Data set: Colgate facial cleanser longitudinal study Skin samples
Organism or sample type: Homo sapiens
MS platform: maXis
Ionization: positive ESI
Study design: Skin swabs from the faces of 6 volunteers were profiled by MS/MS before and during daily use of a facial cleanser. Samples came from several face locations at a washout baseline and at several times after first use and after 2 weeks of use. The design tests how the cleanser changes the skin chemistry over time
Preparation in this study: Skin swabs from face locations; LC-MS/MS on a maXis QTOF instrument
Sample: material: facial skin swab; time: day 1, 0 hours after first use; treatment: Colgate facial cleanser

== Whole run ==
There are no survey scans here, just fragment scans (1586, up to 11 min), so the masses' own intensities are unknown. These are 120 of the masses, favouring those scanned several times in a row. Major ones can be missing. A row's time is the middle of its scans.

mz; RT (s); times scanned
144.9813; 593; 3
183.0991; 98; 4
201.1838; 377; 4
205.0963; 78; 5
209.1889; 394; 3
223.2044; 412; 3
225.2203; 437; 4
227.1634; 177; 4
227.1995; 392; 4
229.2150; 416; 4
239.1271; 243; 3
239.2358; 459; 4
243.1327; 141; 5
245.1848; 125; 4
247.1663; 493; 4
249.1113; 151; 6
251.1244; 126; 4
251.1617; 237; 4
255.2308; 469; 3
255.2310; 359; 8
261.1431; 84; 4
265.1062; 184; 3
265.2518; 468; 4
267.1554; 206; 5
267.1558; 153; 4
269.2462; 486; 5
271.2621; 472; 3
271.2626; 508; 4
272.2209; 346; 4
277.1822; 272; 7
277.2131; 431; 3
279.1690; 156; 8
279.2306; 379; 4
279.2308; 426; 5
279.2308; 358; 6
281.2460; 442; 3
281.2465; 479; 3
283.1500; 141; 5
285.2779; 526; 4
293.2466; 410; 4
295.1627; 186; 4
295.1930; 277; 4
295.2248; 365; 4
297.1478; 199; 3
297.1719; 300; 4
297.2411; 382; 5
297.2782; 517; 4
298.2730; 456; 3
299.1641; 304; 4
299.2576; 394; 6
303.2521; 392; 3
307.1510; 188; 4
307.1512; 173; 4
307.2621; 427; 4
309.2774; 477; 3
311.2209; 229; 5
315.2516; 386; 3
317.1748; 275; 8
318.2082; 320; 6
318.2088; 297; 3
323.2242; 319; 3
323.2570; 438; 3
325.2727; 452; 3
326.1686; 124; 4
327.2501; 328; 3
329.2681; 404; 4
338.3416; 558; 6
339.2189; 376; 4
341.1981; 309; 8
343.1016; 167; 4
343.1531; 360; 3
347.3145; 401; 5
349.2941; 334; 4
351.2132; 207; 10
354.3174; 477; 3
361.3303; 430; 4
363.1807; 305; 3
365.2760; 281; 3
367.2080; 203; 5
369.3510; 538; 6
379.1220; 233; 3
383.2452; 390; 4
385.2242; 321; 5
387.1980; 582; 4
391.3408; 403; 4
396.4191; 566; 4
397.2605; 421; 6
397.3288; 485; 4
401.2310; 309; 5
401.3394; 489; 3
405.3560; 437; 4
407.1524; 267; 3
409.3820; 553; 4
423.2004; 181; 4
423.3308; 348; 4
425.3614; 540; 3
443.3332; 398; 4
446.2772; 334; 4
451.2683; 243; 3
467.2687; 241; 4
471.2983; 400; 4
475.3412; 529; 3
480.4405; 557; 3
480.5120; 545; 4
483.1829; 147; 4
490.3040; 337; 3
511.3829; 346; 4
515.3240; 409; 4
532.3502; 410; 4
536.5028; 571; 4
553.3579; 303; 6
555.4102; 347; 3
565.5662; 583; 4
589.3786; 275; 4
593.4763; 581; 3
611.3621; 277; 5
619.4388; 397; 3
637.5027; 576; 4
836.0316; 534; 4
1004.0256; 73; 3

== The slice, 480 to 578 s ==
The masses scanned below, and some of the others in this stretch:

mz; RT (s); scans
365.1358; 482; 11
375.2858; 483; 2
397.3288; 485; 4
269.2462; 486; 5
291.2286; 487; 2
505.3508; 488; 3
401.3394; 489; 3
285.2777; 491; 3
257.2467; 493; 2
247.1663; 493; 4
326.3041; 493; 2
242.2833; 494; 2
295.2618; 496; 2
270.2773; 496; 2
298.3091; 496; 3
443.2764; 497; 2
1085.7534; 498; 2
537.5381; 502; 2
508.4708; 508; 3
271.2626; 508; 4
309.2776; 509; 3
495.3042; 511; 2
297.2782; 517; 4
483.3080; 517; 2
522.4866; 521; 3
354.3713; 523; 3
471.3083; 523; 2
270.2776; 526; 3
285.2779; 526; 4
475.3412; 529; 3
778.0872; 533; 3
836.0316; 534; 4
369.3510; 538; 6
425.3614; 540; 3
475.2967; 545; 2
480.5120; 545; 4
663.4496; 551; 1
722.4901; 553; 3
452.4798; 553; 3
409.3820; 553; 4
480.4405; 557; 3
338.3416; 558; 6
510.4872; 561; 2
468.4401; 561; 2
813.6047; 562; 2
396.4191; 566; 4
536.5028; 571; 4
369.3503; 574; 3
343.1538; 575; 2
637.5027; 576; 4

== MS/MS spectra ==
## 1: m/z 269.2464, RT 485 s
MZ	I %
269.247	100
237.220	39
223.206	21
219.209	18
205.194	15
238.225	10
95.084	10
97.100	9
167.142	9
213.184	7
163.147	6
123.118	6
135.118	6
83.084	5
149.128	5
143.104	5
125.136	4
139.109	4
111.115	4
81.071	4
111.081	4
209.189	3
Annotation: A weak lead: FA 16:1 methyl ester, C17H32O2, [M+H]+.
Annotated peaks: 83.084: C6H11+ loss of C11H22O2; 97.100: C7H13+ loss of C10H20O2; 111.081: C7H11O+ loss of C10H22O; 111.115: C8H15+ loss of C9H18O2; 135.118: C10H15+; 167.142: C11H19O+ loss of C6H14O; 205.194: C15H25+; 209.189: C14H25O+ loss of C3H8O; 213.184: C13H25O2+ loss of C4H8; 219.209: C16H27+; 223.206: C15H27O+ loss of C2H6O; 237.220: C16H29O+ loss of CH4O; 269.247: C17H33O2+ (precursor)

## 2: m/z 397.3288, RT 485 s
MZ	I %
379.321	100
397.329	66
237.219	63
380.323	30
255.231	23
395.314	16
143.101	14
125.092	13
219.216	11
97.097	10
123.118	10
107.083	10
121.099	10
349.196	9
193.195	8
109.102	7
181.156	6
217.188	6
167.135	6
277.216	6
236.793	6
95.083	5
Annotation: Best ion formula, uncertain: C24H45O4+. A better scan would help confirm this.
Annotated peaks: 123.118: C9H15+; 193.195: C14H25+; 237.219: C16H29O+ loss of C8H16O3; 255.231: C16H31O2+ loss of C8H14O2; 379.321: C24H43O3+ loss of H2O; 397.329: C24H45O4+ (precursor)

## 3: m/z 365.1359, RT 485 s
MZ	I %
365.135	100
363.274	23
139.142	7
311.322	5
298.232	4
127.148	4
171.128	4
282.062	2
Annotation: Best ion formula, uncertain: C20H22NaO5+. A better scan would help confirm this.

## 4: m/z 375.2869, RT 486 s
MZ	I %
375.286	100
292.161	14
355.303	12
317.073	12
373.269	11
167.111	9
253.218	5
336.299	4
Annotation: Best ion formula, uncertain: C24H39O3+. A better scan would help confirm this.

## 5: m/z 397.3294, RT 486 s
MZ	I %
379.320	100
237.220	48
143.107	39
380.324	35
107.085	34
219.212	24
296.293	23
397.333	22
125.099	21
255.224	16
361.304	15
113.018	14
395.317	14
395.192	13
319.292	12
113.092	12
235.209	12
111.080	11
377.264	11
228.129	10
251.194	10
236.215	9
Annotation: C24H45O4+; most likely C24H44O4 as [M+H]+. No structure assigned.

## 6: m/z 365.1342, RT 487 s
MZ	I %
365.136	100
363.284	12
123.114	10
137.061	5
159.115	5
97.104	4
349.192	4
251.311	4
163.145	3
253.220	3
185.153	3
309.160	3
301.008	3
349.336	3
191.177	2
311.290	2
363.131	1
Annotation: Best ion formula, uncertain: C20H22NaO5+. A better scan would help confirm this.

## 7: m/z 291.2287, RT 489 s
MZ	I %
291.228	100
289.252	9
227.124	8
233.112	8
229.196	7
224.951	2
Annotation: Elutes with scan 1, and the two masses fit one molecule, C17H32O2, as [M+H]+ there and [M+Na]+ here. The ion is then C17H32NaO2+.

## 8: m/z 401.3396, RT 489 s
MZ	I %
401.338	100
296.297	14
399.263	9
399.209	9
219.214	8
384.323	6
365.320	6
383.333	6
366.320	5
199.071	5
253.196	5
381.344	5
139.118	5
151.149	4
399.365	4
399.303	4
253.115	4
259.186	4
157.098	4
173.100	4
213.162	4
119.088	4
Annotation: Best ion formula, uncertain: C27H45O2+.

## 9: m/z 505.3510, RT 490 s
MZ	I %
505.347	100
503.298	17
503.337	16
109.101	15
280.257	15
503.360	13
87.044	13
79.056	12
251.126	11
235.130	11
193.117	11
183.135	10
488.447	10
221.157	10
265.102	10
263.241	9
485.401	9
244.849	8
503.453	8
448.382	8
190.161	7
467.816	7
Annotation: Best ion formula, uncertain: C30H49O6+.

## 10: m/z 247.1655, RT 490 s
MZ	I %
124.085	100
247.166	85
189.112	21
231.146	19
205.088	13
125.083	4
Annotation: Best ion formula, uncertain: C12H19N6+. A better scan would help confirm this.

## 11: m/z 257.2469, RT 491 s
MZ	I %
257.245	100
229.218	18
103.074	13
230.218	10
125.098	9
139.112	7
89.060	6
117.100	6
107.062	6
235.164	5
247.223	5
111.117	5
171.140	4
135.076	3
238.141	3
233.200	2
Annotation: Best ion formula, uncertain: C16H33O2+.

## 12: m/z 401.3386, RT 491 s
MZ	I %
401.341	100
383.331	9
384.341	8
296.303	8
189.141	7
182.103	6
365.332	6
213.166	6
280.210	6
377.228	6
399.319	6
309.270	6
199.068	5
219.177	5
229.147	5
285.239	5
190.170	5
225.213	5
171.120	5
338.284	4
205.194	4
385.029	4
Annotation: The ion is C27H45O2+. A better scan would help confirm this.

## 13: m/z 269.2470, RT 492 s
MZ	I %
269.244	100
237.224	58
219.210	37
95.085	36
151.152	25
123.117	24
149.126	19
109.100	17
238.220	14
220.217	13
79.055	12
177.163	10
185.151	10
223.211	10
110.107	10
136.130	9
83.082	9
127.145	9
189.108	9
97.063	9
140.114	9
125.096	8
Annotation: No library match. No confident formula. Small ions: 123.117 C9H15+, 95.085 C7H11+.

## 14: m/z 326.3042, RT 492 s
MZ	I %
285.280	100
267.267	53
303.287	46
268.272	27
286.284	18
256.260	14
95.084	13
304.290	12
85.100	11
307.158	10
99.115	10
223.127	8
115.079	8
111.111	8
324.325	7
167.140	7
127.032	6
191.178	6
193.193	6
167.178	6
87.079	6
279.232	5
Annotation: The ion is C20H40NO2+.
Annotated peaks: 85.100: C6H13+; 87.079: C5H11O+; 193.193: C14H25+ loss of C6H15NO2; 267.267: C18H35O+ loss of C2H5NO; 285.280: C18H37O2+ loss of C2H3N

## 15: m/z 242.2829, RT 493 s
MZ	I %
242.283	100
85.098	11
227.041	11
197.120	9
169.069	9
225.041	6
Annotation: The ion is C16H36N+. A better scan would help confirm this.

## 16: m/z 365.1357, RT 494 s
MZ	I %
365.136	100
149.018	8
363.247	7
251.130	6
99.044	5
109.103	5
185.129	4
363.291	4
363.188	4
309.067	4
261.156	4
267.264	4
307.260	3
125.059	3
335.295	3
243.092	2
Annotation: Best ion formula, uncertain: C20H22NaO5+. A better scan would help confirm this.

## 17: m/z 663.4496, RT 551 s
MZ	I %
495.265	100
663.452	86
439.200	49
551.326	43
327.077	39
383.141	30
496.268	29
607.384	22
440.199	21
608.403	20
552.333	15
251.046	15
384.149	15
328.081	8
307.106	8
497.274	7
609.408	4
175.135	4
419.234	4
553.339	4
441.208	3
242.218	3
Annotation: Tentative: Tris(2,4-di-tert-butylphenyl)phosphate (C42H63O4P, [M+H]+), CC(C)(C)c1ccc(OP(=O)(Oc2ccc(C(C)(C)C)cc2C(C)(C)C)Oc2ccc(C(C)(C)C)cc2C(C)(C)C)c(C(C)(C)C)c1, or a close isomer. Class: Organic phosphoric acids and derivatives.
Annotated peaks: 327.077: C18H16O4P+; 383.141: C22H24O4P+; 439.200: C26H32O4P+; 495.265: C30H40O4P+ loss of C12H24; 551.326: C34H48O4P+ loss of C8H16; 553.339: C34H50O4P+ loss of C8H14; 663.452: C42H64O4P+ (precursor)

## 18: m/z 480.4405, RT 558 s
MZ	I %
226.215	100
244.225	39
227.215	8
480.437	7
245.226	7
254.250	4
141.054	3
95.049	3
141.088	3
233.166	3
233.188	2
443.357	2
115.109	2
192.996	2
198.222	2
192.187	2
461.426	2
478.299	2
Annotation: The ion is C30H58NO3+.
Annotated peaks: 226.215: C14H28NO+; 244.225: C14H30NO2+; 480.437: C30H58NO3+ (precursor)

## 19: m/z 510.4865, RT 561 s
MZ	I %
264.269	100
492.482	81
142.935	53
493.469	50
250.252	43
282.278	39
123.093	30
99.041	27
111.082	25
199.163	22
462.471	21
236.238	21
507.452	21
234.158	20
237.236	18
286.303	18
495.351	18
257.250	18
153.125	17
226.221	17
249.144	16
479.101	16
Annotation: Fragments are those of a ceramide. Mass fits Cer 32:1;O2, C32H63NO3, as [M+H]+. Only the total of carbons and double bonds is known.
Annotated peaks: 236.238: C16H30N+; 250.252: C17H32N+; 264.269: C18H34N+; 282.278: C18H36NO+

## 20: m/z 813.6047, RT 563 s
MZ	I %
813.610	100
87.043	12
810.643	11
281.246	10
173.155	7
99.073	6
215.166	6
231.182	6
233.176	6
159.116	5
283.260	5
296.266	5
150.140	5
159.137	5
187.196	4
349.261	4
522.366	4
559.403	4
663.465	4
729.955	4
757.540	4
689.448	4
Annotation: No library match. No confident formula. Mass differences fit C4H8 to 757.540. Small ions: 87.043 C4H7O2+.

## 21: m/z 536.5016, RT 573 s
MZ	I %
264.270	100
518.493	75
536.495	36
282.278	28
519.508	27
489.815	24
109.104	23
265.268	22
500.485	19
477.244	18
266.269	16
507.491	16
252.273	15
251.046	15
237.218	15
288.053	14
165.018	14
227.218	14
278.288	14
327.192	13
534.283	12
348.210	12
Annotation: Level 3: Cer 18:1;O2/16:1 | C34H65NO3 | [M+H]+. Double-bond positions are not determined.
Annotated peaks: 264.270: C18H34N+; 282.278: C18H36NO+; 500.485: C34H62NO+ loss of 2 H2O; 518.493: C34H64NO2+ loss of H2O

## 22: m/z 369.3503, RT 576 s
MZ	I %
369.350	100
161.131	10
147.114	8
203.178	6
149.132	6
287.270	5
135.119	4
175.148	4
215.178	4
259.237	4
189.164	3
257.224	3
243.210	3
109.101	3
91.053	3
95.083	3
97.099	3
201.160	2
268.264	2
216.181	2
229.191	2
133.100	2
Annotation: The ion is C27H45+.

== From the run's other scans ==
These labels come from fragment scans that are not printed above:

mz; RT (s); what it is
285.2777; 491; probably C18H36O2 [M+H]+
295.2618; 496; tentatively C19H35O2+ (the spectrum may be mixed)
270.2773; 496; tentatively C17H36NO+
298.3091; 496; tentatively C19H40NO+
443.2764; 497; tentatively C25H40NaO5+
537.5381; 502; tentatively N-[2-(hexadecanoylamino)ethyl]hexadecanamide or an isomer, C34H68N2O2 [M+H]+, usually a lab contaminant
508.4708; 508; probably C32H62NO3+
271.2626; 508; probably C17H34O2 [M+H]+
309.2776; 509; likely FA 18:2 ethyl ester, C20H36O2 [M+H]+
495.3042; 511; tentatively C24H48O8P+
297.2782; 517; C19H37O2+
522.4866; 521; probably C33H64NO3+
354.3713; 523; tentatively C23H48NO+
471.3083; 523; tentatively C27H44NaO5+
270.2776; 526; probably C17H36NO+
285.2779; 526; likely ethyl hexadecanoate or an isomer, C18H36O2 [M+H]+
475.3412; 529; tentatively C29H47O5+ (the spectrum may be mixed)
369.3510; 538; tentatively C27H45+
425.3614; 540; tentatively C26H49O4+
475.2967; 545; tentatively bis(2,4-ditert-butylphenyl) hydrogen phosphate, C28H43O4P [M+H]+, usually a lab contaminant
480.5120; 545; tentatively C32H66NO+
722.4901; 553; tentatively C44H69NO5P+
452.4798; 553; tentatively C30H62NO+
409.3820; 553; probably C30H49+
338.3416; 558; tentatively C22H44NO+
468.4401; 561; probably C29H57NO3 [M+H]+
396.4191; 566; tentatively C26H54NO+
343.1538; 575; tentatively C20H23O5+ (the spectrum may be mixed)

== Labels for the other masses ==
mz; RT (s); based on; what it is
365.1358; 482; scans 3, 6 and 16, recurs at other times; tentatively C20H22NaO5+ (perhaps background, or a peak's tail)
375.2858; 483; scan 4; tentatively C24H39O3+
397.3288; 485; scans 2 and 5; probably C24H44O4 [M+H]+
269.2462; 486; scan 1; tentatively FA 16:1 methyl ester, C17H32O2 [M+H]+
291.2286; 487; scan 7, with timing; probably [M+Na]+ of the molecule that gives 269.2462 (tentatively FA 16:1 methyl ester)
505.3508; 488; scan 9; tentatively C30H49O6+
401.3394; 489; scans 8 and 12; tentatively C27H45O2+
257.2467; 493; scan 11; tentatively C16H33O2+
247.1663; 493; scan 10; tentatively C12H19N6+
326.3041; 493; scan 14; C20H40NO2+
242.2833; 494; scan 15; probably C16H36N+
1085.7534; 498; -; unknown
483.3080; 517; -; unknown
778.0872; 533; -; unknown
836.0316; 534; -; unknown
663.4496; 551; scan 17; tentatively Tris(2,4-di-tert-butylphenyl)phosphate or an isomer, C42H63O4P [M+H]+, usually a lab contaminant
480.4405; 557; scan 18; C30H58NO3+
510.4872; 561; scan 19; Cer 32:1;O2, C32H63NO3 [M+H]+
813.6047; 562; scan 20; unknown
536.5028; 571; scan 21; Cer 18:1;O2/16:1, C34H65NO3 [M+H]+
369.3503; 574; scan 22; probably C27H45+
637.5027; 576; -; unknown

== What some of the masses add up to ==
- At 486 s, 2 masses probably come from one molecule, tentatively FA 16:1 methyl ester (C17H32O2): 269.2462 [M+H]+ and 291.2286 [M+Na]+.